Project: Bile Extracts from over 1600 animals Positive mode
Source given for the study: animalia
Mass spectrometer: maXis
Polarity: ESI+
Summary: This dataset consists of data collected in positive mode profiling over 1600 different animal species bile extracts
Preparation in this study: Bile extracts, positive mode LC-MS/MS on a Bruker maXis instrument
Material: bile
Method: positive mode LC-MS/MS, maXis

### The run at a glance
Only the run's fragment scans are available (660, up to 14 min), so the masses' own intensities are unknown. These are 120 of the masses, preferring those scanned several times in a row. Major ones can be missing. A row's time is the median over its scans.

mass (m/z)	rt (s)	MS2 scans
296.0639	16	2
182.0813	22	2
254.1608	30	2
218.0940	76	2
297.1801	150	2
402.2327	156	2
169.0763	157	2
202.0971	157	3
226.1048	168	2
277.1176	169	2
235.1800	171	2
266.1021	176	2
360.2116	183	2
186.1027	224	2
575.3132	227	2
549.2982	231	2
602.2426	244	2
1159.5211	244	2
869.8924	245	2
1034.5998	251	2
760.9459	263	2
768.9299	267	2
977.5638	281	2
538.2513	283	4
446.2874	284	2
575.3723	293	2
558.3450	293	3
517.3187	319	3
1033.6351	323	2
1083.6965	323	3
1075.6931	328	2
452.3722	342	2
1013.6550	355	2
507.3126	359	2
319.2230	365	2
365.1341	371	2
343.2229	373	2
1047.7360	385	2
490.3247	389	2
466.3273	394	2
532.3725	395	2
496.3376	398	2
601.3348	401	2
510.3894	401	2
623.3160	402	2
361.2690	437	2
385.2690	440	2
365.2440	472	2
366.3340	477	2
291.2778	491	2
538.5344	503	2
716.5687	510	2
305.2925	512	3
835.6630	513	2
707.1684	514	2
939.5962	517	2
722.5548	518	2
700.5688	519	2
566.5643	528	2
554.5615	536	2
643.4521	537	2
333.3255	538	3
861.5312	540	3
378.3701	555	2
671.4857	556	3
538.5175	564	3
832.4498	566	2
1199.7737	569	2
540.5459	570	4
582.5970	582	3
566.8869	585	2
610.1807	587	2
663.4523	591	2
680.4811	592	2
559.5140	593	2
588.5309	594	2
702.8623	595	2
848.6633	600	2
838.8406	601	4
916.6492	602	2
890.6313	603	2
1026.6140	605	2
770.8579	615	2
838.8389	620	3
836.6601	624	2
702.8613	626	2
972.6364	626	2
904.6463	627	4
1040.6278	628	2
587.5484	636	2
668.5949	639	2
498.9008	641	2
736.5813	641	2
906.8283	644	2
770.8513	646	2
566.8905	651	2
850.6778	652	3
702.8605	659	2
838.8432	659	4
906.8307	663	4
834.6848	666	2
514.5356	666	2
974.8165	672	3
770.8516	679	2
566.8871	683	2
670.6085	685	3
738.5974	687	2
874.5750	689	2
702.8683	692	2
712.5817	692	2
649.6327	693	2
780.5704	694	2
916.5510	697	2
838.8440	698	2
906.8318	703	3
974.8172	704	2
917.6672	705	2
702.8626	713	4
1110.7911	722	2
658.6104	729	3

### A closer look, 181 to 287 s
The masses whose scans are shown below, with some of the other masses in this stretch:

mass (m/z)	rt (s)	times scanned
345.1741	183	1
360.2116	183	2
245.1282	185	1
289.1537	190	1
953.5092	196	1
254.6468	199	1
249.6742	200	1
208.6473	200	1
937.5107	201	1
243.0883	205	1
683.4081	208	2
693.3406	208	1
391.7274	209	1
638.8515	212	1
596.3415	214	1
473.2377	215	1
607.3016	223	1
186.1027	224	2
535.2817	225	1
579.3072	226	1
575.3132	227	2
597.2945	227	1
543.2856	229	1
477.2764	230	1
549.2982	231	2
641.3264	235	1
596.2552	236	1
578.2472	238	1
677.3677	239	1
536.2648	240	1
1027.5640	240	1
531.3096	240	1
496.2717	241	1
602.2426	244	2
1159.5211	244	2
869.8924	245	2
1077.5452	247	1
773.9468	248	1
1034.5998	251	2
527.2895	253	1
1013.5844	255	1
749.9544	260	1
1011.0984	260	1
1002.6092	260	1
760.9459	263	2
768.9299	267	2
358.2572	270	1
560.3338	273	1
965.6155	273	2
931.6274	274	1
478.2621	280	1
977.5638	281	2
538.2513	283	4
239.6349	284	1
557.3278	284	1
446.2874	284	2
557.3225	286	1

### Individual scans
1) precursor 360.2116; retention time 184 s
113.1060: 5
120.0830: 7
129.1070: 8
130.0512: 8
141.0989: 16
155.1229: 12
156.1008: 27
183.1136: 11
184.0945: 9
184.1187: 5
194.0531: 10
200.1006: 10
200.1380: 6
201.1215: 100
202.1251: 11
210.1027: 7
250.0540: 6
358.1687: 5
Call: Ion C16H30N3O6+, likely [M+H]+ of C16H29N3O6; structure open. Class: Polypeptides. A better scan would help confirm this.
Peak formulas, by exact mass:
  113.1060: C6H13N2+
  130.0512: C5H8NO3+
  156.1008: C8H14NO2+
  183.1136: C9H15N2O2+
  184.0945: C4H14N3O5+
  200.1380: C9H18N3O2+
  201.1215: C9H17N2O3+
Structure candidates for C16H29N3O6 [M+H]+, most likely first:
  Asp-Ile-Ile, CCC(C)C(NC(=O)C(NC(=O)C(N)CC(=O)O)C(C)CC)C(=O)O 0.10
  Asp-Leu-Ile, CCC(C)C(NC(=O)C(CC(C)C)NC(=O)C(N)CC(=O)O)C(=O)O 0.07
  Asp-Leu-Leu, CC(C)CC(NC(=O)C(CC(C)C)NC(=O)C(N)CC(=O)O)C(=O)O 0.07
  Asp-Ile-Leu, CCC(C)C(NC(=O)C(N)CC(=O)O)C(=O)NC(CC(C)C)C(=O)O 0.07
  none of these 0.69

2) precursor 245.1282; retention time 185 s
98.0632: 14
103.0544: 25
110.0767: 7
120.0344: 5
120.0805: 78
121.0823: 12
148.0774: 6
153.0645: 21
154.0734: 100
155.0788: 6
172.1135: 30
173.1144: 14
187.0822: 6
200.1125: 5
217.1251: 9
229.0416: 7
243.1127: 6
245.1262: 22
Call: Ion C14H17N2O2+, likely [M+H]+ of C14H16N2O2; structure open. Class: Carboxylic acids and derivatives.
Peak formulas, by exact mass:
  103.0544: C8H7+
  120.0805: C8H10N+
  148.0774: C9H10NO+
  153.0645: C7H9N2O2+
  172.1135: C12H14N+
  245.1262: C14H17N2O2+ (precursor)
Structure candidates for C14H16N2O2 [M+H]+, most likely first:
  cyclo(L-Phe-D-Pro), O=C1NC(Cc2ccccc2)C(=O)N2CCCC12 0.28
  none of these 0.72

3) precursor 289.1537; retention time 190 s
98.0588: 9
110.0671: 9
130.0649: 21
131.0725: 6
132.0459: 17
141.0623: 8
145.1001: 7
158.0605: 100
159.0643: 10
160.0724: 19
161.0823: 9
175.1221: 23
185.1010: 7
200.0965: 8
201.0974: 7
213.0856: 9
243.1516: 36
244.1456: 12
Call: Ion C16H21N2O3+, likely [M+H]+ of C16H20N2O3; structure open.
Peak formulas, by exact mass:
  98.0588: C5H8NO+
  130.0649: C9H8N+
  132.0459: C8H6NO+
  145.1001: C11H13+
  158.0605: C10H8NO+
  175.1221: C11H15N2+
  243.1516: C15H19N2O+

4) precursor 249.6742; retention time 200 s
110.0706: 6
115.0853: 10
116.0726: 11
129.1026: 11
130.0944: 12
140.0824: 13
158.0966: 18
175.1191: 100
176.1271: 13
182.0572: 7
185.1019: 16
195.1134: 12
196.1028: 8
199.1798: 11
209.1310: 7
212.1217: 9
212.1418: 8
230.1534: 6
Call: No formula scored well. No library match.

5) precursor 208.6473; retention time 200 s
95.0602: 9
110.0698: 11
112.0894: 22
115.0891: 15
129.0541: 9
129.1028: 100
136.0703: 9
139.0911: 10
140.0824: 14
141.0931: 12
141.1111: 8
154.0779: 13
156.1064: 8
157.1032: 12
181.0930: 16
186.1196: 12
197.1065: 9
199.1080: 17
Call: No formula scored well. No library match.

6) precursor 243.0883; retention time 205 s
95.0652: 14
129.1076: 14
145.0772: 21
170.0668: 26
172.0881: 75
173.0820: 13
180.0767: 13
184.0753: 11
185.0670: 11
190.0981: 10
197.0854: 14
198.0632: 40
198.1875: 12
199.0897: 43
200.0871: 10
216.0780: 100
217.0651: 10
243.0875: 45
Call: Tentatively lumichrome, Cc1cc2nc3[nH]c(=O)[nH]c(=O)c3nc2cc1C (C12H10N4O2, [M+H]+). Class: Pteridines and derivatives.
Peak formulas, by exact mass:
  145.0772: C9H9N2+
  172.0881: C10H10N3+
  173.0820: C9H9N4+
  216.0780: C11H10N3O2+
  243.0875: C12H11N4O2+ (precursor)
Structure candidates for C12H10N4O2 [M+H]+, most likely first:
  lumichrome, Cc1cc2nc3[nH]c(=O)[nH]c(=O)c3nc2cc1C 0.58
  9,10-dimethylbenzo[g]pteridine-2,4-dione, Cc1cccc2nc3c(=O)[nH]c(=O)nc-3n(C)c12 0.04
  7,9-dimethyl-1H-benzo[g]pteridine-2,4-dione, Cc1cc(C)c2nc3[nH]c(=O)[nH]c(=O)c3nc2c1 0.04
  none of these 0.34

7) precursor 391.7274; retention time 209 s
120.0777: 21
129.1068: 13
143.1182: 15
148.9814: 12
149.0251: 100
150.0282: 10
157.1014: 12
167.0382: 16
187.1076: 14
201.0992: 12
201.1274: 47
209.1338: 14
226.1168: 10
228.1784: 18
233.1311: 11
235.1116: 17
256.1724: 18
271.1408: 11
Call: Low-mass fragments fit 157.1014 C12H13+. No formula scored well. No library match.

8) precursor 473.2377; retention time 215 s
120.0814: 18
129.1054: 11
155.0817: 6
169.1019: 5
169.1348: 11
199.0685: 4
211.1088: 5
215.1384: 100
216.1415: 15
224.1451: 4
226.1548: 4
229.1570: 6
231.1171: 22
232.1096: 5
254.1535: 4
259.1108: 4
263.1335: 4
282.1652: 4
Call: Ion C24H33N4O6+, likely [M+H]+ of C24H32N4O6; structure open. A better scan would help confirm this.
Peak formulas, by exact mass:
  120.0814: C8H10N+
  155.0817: C7H11N2O2+
  169.1019: C13H13+
  169.1348: C9H17N2O+
  211.1088: C10H15N2O3+
  215.1384: C10H19N2O3+
  224.1451: C16H18N+
  226.1548: C11H20N3O2+
  231.1171: C18H15+
  259.1108: C19H15O+
  263.1335: C9H19N4O5+
  282.1652: C10H24N3O6+
Structure candidates for C24H32N4O6 [M+H]+, most likely first:
  CC(C)C(NC(=O)C1CCCN1C(=O)C(Cc1ccccc1)NC(=O)C1CCC(=O)N1)C(=O)O (in silico) 0.14
  none of these 0.86

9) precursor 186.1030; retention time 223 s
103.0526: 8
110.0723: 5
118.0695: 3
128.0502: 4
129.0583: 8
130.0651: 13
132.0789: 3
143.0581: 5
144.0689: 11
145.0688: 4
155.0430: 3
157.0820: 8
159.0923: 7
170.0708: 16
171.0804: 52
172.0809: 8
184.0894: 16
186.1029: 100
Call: Ion C11H12N3+, likely [M+H]+ of C11H11N3; structure open.
Peak formulas, by exact mass:
  103.0526: C8H7+
  110.0723: C5H8N3+
  128.0502: C9H6N+
  130.0651: C9H8N+
  159.0923: C10H11N2+
  170.0708: C10H8N3+
  186.1029: C11H12N3+ (precursor)
Structure candidates for C11H11N3 [M+H]+, most likely first:
  N-methyl-5-phenylpyrimidin-2-amine, CNc1ncc(-c2ccccc2)cn1 0.38
  none of these 0.62

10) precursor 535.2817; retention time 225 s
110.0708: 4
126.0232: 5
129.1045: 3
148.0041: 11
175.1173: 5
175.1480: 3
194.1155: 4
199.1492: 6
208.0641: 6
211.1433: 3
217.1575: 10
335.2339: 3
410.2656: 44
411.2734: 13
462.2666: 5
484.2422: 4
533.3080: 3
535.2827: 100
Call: Tentative composition C28H43N2O6S+. This ion alone may not settle the call.
Peak formulas, by exact mass:
  126.0232: C2H8NO3S+
  175.1480: C13H19+
  199.1492: C15H19+
  208.0641: C7H14NO4S+
  211.1433: C11H19N2O2+
  217.1575: C15H21O+
  462.2666: C26H40NO4S+
  535.2827: C28H43N2O6S+ (precursor)

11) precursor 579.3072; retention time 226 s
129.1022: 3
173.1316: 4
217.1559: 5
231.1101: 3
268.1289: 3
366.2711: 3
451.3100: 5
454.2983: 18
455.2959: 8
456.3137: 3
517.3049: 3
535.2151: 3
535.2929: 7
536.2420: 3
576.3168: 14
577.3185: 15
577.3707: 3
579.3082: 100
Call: Tentative composition C28H48N2NaO7S+. This ion alone may not settle the call.
Peak formulas, by exact mass:
  129.1022: C6H13N2O+
  231.1101: C11H16N2NaO2+
  268.1289: C15H19NNaO2+
  517.3049: C27H46N2NaO4S+
  579.3082: C28H48N2NaO7S+ (precursor)

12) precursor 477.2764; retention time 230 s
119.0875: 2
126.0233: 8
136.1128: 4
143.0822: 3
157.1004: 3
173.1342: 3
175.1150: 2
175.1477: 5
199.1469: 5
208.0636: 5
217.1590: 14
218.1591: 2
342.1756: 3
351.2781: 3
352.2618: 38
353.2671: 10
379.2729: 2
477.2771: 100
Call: Low-mass fragments fit 136.1128 C9H14N+. Candidate ion formulas, none certain: C26H41N2O4S+ 0.20. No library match.

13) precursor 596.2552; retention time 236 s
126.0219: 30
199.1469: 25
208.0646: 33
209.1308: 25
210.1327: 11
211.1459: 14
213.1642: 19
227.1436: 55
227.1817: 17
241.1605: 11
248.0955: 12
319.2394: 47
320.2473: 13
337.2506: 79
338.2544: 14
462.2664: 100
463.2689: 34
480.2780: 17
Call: Tentatively 3-Sulfocholyltaurine, CC(CCC(=O)NCCS(=O)(=O)O)C1CCC2C3C(O)CC4CC(OS(=O)(=O)O)CCC4(C)C3CC(O)C12C or a related isomer (C26H45NO10S2, [M+H]+). Class: Steroids and steroid derivatives.
Peak formulas, by exact mass:
  126.0219: C2H8NO3S+
  199.1469: C15H19+
  208.0646: C7H14NO4S+
  209.1308: C16H17+
  213.1642: C16H21+
  227.1436: C16H19O+
  248.0955: C10H18NO4S+
  319.2394: C24H31+
  320.2473: C17H38NS2+
  337.2506: C24H33O+
Structure candidates for C26H45NO10S2 [M+H]+, most likely first:
  3-Sulfocholyltaurine, CC(CCC(=O)NCCS(=O)(=O)O)C1CCC2C3C(O)CC4CC(OS(=O)(=O)O)CCC4(C)C3CC(O)C12C 0.40
  CC(CCC(=O)NCCS(=O)(=O)O)C1CCC2C3C(OS(=O)(=O)O)CC4CC(O)CCC4(C)C3CC(O)C12C 0.13
  CC(CCC(=O)NCCS(=O)(=O)O)C1CCC2C3C(OS(=O)(=O)O)C(O)C4CC(O)CCC4(C)C3CCC12C 0.06
  none of these 0.41

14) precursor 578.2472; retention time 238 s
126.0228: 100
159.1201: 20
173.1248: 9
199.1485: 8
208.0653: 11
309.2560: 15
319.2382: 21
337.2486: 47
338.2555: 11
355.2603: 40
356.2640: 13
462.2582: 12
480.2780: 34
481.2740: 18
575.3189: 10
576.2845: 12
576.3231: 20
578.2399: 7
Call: Tentative composition C26H44NO9S2+. Class: Steroids and steroid derivatives.
Peak formulas, by exact mass:
  126.0228: C2H8NO3S+
  159.1201: C9H19S+
  199.1485: C15H19+
  208.0653: C7H14NO4S+
  309.2560: C23H33+
  338.2555: C16H36NO6+
  355.2603: C24H35O2+
  480.2780: C26H42NO5S+
  578.2399: C26H44NO9S2+ (precursor)

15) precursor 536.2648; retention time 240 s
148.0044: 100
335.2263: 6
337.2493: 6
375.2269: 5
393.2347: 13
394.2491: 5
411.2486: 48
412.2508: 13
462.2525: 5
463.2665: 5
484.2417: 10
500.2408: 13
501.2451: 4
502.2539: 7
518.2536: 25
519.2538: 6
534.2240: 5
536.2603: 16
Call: Tentatively CC(CCC(=O)NCCS(=O)(=O)O)C1CCC2C3C(O)CC4CC(O)CCC4(C)C3CC(=O)C12C or a related isomer (C26H43NO7S, [M+Na]+). Class: Steroids and steroid derivatives.
Peak formulas, by exact mass:
  335.2263: C17H35O4S+
  411.2486: C24H36NaO4+
  484.2417: C24H38NO7S+
  518.2536: C26H41NNaO6S+
  536.2603: C26H43NNaO7S+ (precursor)

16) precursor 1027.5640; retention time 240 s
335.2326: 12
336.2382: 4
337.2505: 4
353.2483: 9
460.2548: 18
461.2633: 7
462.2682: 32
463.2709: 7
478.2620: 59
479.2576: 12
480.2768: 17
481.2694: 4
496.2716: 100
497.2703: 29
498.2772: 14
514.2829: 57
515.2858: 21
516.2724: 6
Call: Appears at about the same time as scan 15, and together they fit one molecule, C26H43NO7S, as [M+Na]+ there and [2M+H]+ here. So this ion is probably C52H87N2O14S2+.
Peak formulas, by exact mass:
  335.2326: C19H31N2O3+

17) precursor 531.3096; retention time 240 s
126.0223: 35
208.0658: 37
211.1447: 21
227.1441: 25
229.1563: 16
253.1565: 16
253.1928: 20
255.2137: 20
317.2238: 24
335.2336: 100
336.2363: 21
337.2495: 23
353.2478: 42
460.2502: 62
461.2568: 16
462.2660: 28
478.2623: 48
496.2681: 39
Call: Appears at about the same time as scan 15, and the two masses fit one molecule, C26H43NO7S, as [M+Na]+ there and [M+NH4]+ here. That would make the ion C26H47N2O7S+.
Peak formulas, by exact mass:
  126.0223: C2H8NO3S+
  211.1447: C11H19N2O2+
  227.1441: C16H19O+
  229.1563: C11H21N2O3+
  255.2137: C16H31S+
  460.2502: C26H38NO4S+
  461.2568: C23H41O7S+
  478.2623: C26H40NO5S+
  496.2681: C26H42NO6S+
Structure candidates for C26H43NO7S [M+NH4]+, most likely first:
  7-oxo-taurodeoxycholate, CC(CCC(=O)NCCS(=O)(=O)O)C1CCC2C3C(=O)CC4CC(O)CCC4(C)C3CC(O)C12C 0.48
  none of these 0.52

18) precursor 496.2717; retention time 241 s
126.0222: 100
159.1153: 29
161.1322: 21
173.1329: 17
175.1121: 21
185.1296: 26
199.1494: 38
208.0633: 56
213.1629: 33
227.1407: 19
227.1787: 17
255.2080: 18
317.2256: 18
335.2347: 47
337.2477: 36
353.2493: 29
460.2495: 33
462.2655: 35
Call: Level 3: related to the [M+H-2H2O]+ ion of (((3a,7a,14a)-3,7,14-trihydroxy-24-oxocholan-24-yl)amino)ethanesulfonic acid, CC(CCC(=O)NCCS(=O)(=O)O)C1CCC2(O)C3C(O)CC4CC(O)CCC4(C)C3CCC12C, with +O (+15.9949 Da). (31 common, 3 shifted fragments) That gives C26H42NO6S+. The formula is firmer than the structure.
Peak formulas, by exact mass:
  126.0222: C2H8NO3S+
  159.1153: C12H15+
  161.1322: C12H17+
  173.1329: C13H17+
  175.1121: C12H15O+
  199.1494: C15H19+
  208.0633: C7H14NO4S+
  213.1629: C16H21+
  227.1407: C16H19O+
  227.1787: C17H23+
  335.2347: C24H31O+

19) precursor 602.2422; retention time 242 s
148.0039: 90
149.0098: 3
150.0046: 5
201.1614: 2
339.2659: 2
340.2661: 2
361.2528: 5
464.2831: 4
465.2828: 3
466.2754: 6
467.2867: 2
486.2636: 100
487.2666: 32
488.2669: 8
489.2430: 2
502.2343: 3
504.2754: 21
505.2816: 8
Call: taurodeoxycholic acid 3-sulfate, CC(CCC(=O)NCCS(=O)(=O)O)C1CCC2C3CCC4CC(OS(=O)(=O)O)CCC4(C)C3CC(O)C12C or a close isomer (C26H45NO9S2, [M+Na]+). Class: Steroids and steroid derivatives.
Peak formulas, by exact mass:
  504.2754: C26H43NNaO5S+
Structure candidates for C26H45NO9S2 [M+Na]+, most likely first:
  taurodeoxycholic acid 3-sulfate, CC(CCC(=O)NCCS(=O)(=O)O)C1CCC2C3CCC4CC(OS(=O)(=O)O)CCC4(C)C3CC(O)C12C 0.35
  Taurochenodeoxycholic acid 3-sulfate, CC(CCC(=O)NCCS(=O)(=O)O)C1CCC2C3C(O)CC4CC(OS(=O)(=O)O)CCC4(C)C3CCC12C 0.08
  Taurochenodeoxycholic acid 7-sulfate, CC(CCC(=O)NCCS(=O)(=O)O)C1CCC2C3C(OS(=O)(=O)O)CC4CC(O)CCC4(C)C3CCC12C 0.05
  none of these 0.52

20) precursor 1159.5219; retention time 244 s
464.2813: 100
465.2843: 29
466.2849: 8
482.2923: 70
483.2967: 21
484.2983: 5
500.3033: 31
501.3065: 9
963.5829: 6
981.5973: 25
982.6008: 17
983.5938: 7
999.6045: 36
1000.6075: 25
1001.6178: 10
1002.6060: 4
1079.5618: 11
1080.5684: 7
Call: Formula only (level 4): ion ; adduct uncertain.

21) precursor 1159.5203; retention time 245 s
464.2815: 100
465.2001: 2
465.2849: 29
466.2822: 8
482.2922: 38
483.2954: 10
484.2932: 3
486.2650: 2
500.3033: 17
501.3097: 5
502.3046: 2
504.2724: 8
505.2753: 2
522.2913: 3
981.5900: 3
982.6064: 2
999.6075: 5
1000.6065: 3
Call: C26H45NO9S2, [2M+H]+, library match (level 2). SMILES CC12C(O)CC3C(CCC4CC(OS(=O)(=O)O)CCC43C)C1CCC2C(C)CCC(=O)NCCS(=O)(=O)O

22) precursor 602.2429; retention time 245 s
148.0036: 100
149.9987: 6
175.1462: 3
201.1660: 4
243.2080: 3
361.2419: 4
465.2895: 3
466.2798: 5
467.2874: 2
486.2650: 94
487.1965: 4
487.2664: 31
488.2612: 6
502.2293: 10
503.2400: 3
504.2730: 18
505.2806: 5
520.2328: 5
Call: taurodeoxycholic acid 3-sulfate, CC(CCC(=O)NCCS(=O)(=O)O)C1CCC2C3CCC4CC(OS(=O)(=O)O)CCC4(C)C3CC(O)C12C or a close isomer (C26H45NO9S2, [M+Na]+). Class: Steroids and steroid derivatives.
Peak formulas, by exact mass:
  149.9987: C5H5NNaOS+
  361.2419: C19H37O4S+
  504.2730: C26H43NNaO5S+
Structure candidates for C26H45NO9S2 [M+Na]+, most likely first:
  taurodeoxycholic acid 3-sulfate, CC(CCC(=O)NCCS(=O)(=O)O)C1CCC2C3CCC4CC(OS(=O)(=O)O)CCC4(C)C3CC(O)C12C 0.34
  Taurochenodeoxycholic acid 3-sulfate, CC(CCC(=O)NCCS(=O)(=O)O)C1CCC2C3C(O)CC4CC(OS(=O)(=O)O)CCC4(C)C3CCC12C 0.08
  Taurochenodeoxycholic acid 7-sulfate, CC(CCC(=O)NCCS(=O)(=O)O)C1CCC2C3C(OS(=O)(=O)O)CC4CC(O)CCC4(C)C3CCC12C 0.05
  none of these 0.53

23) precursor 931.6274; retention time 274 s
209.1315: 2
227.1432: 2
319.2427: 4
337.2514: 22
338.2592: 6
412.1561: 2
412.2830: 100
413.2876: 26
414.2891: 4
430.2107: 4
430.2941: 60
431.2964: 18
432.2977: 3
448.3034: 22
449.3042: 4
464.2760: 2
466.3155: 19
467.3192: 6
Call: The ion is C52H87N2O12+. Class: Steroids and steroid derivatives.
Peak formulas, by exact mass:
  319.2427: C24H31+
  412.2830: C26H38NO3+
  430.2941: C26H40NO4+

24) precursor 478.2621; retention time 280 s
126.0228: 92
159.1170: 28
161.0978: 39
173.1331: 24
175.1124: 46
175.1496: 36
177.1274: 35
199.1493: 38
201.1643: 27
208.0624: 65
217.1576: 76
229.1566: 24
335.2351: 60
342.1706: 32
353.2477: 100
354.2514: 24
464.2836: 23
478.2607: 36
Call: Ion C26H40NO5S+, likely [M+H]+ of C26H39NO5S; structure open. Class: Steroids and steroid derivatives.
Peak formulas, by exact mass:
  126.0228: C2H8NO3S+
  159.1170: C12H15+
  161.0978: C11H13O+
  173.1331: C13H17+
  175.1124: C12H15O+
  175.1496: C13H19+
  177.1274: C12H17O+
  199.1493: C15H19+
  201.1643: C15H21+
  217.1576: C15H21O+
  229.1566: C16H21O+
  335.2351: C24H31O+
  478.2607: C26H40NO5S+ (precursor)
Structure candidates, most likely first:
  CC(CCC(=O)NCCS(=O)(=O)O)C1CCC2C3C=CC4=CC(=O)CCC4(C)C3CCC12C as [M+H]+ (in silico) 0.17
  CC(CCC(=O)NCCS(=O)(=O)O)C1CCC2C3C(O)CC4=CC(=O)CCC4(C)C3CCC12C as [M+H-H2O]+ 0.06
  none of these 0.77

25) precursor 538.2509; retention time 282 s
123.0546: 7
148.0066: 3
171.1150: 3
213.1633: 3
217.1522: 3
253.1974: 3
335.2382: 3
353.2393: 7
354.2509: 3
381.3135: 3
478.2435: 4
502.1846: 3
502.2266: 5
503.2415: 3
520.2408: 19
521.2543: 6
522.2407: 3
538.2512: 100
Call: Formula C28H30F3N7O ([M+H]+), rings plus double bonds: 16. No structure assigned.
Peak formulas, by exact mass:
  123.0546: C6H7N2O+
  217.1522: C11H19F2N2+
  353.2393: C23H30FN2+
  478.2435: C27H30F2N5O+
  503.2415: C28H29F2N6O+
  520.2408: C28H29F3N7+
  538.2512: C28H31F3N7O+ (precursor)

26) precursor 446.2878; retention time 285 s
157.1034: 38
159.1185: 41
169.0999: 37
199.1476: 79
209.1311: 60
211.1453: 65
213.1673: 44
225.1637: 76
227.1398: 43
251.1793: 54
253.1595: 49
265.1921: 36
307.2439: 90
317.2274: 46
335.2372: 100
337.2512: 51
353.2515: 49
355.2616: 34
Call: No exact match. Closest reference: Glyco-delta22-omega-muricholic acid, CC(C=CC(=O)NCC(=O)O)C1CCC2C3C(O)C(O)C4CC(O)CCC4(C)C3CCC12C ([M+H]+ 464.3007), shifted by -18.0106 (-H2O). 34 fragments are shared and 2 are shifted. That gives C26H40NO5+. The formula is firmer than the structure.
Peak formulas, by exact mass:
  159.1185: C12H15+
  169.0999: C13H13+
  199.1476: C15H19+
  209.1311: C16H17+
  225.1637: C17H21+
  251.1793: C19H23+
  307.2439: C23H31+
  317.2274: C24H29+
  335.2372: C24H31O+

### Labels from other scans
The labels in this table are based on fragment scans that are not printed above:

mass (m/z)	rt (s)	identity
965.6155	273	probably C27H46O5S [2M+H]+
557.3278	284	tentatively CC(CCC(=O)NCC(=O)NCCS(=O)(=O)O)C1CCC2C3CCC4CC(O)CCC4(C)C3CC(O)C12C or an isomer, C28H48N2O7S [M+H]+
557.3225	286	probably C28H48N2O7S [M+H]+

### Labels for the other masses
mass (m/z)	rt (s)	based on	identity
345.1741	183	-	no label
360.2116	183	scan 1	probably C16H29N3O6 [M+H]+
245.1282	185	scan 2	probably C14H16N2O2 [M+H]+
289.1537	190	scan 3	probably C16H20N2O3 [M+H]+
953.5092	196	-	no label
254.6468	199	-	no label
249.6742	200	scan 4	no label
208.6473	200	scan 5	no label
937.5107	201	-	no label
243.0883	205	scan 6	tentatively lumichrome, C12H10N4O2 [M+H]+
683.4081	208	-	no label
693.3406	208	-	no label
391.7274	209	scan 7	no label
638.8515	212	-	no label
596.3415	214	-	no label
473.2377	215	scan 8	probably C24H32N4O6 [M+H]+
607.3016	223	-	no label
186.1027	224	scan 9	probably C11H11N3 [M+H]+
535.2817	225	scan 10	tentatively C28H43N2O6S+
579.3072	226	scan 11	tentatively C28H48N2NaO7S+
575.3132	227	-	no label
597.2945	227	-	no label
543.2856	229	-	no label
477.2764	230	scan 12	no label
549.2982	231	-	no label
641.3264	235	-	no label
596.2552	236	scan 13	tentatively 3-Sulfocholyltaurine or an isomer, C26H45NO10S2 [M+H]+
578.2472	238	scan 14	tentatively C26H44NO9S2+
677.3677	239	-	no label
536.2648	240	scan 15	tentatively CC(CCC(=O)NCCS(=O)(=O)O)C1CCC2C3C(O)CC4CC(O)CCC4(C)C3CC(=O)C12C or an isomer, C26H43NO7S [M+Na]+
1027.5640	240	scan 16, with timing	probably [2M+H]+ of the molecule that gives 536.2648 (C26H43NO7S)
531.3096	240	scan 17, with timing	probably [M+NH4]+ of the molecule that gives 536.2648 (C26H43NO7S)
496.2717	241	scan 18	C26H42NO6S+
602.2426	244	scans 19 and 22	taurodeoxycholic acid 3-sulfate or an isomer, C26H45NO9S2 [M+Na]+
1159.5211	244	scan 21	putatively CC(CCC(=O)NCCS(=O)(=O)O)C1CCC2C3CCC4CC(OS(=O)(=O)O)CCC4(C)C3CC(O)C12C, C26H45NO9S2 [2M+H]+
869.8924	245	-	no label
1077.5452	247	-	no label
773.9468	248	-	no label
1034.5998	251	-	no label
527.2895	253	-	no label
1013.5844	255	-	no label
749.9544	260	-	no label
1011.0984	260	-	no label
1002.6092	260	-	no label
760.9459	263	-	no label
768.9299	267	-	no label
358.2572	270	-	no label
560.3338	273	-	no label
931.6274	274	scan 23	C52H87N2O12+
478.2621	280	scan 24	probably C26H39NO5S [M+H]+
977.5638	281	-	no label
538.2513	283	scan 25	probably C28H30F3N7O [M+H]+
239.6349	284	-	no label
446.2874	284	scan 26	C26H40NO5+

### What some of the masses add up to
- At 240 s, 3 masses probably come from one molecule, tentatively CC(CCC(=O)NCCS(=O)(=O)O)C1CCC2C3C(O)CC4CC(O)CCC4(C)C3CC(=O)C12C or an isomer (C26H43NO7S): 536.2648 [M+Na]+, 531.3096 [M+NH4]+ and 1027.5640 [2M+H]+.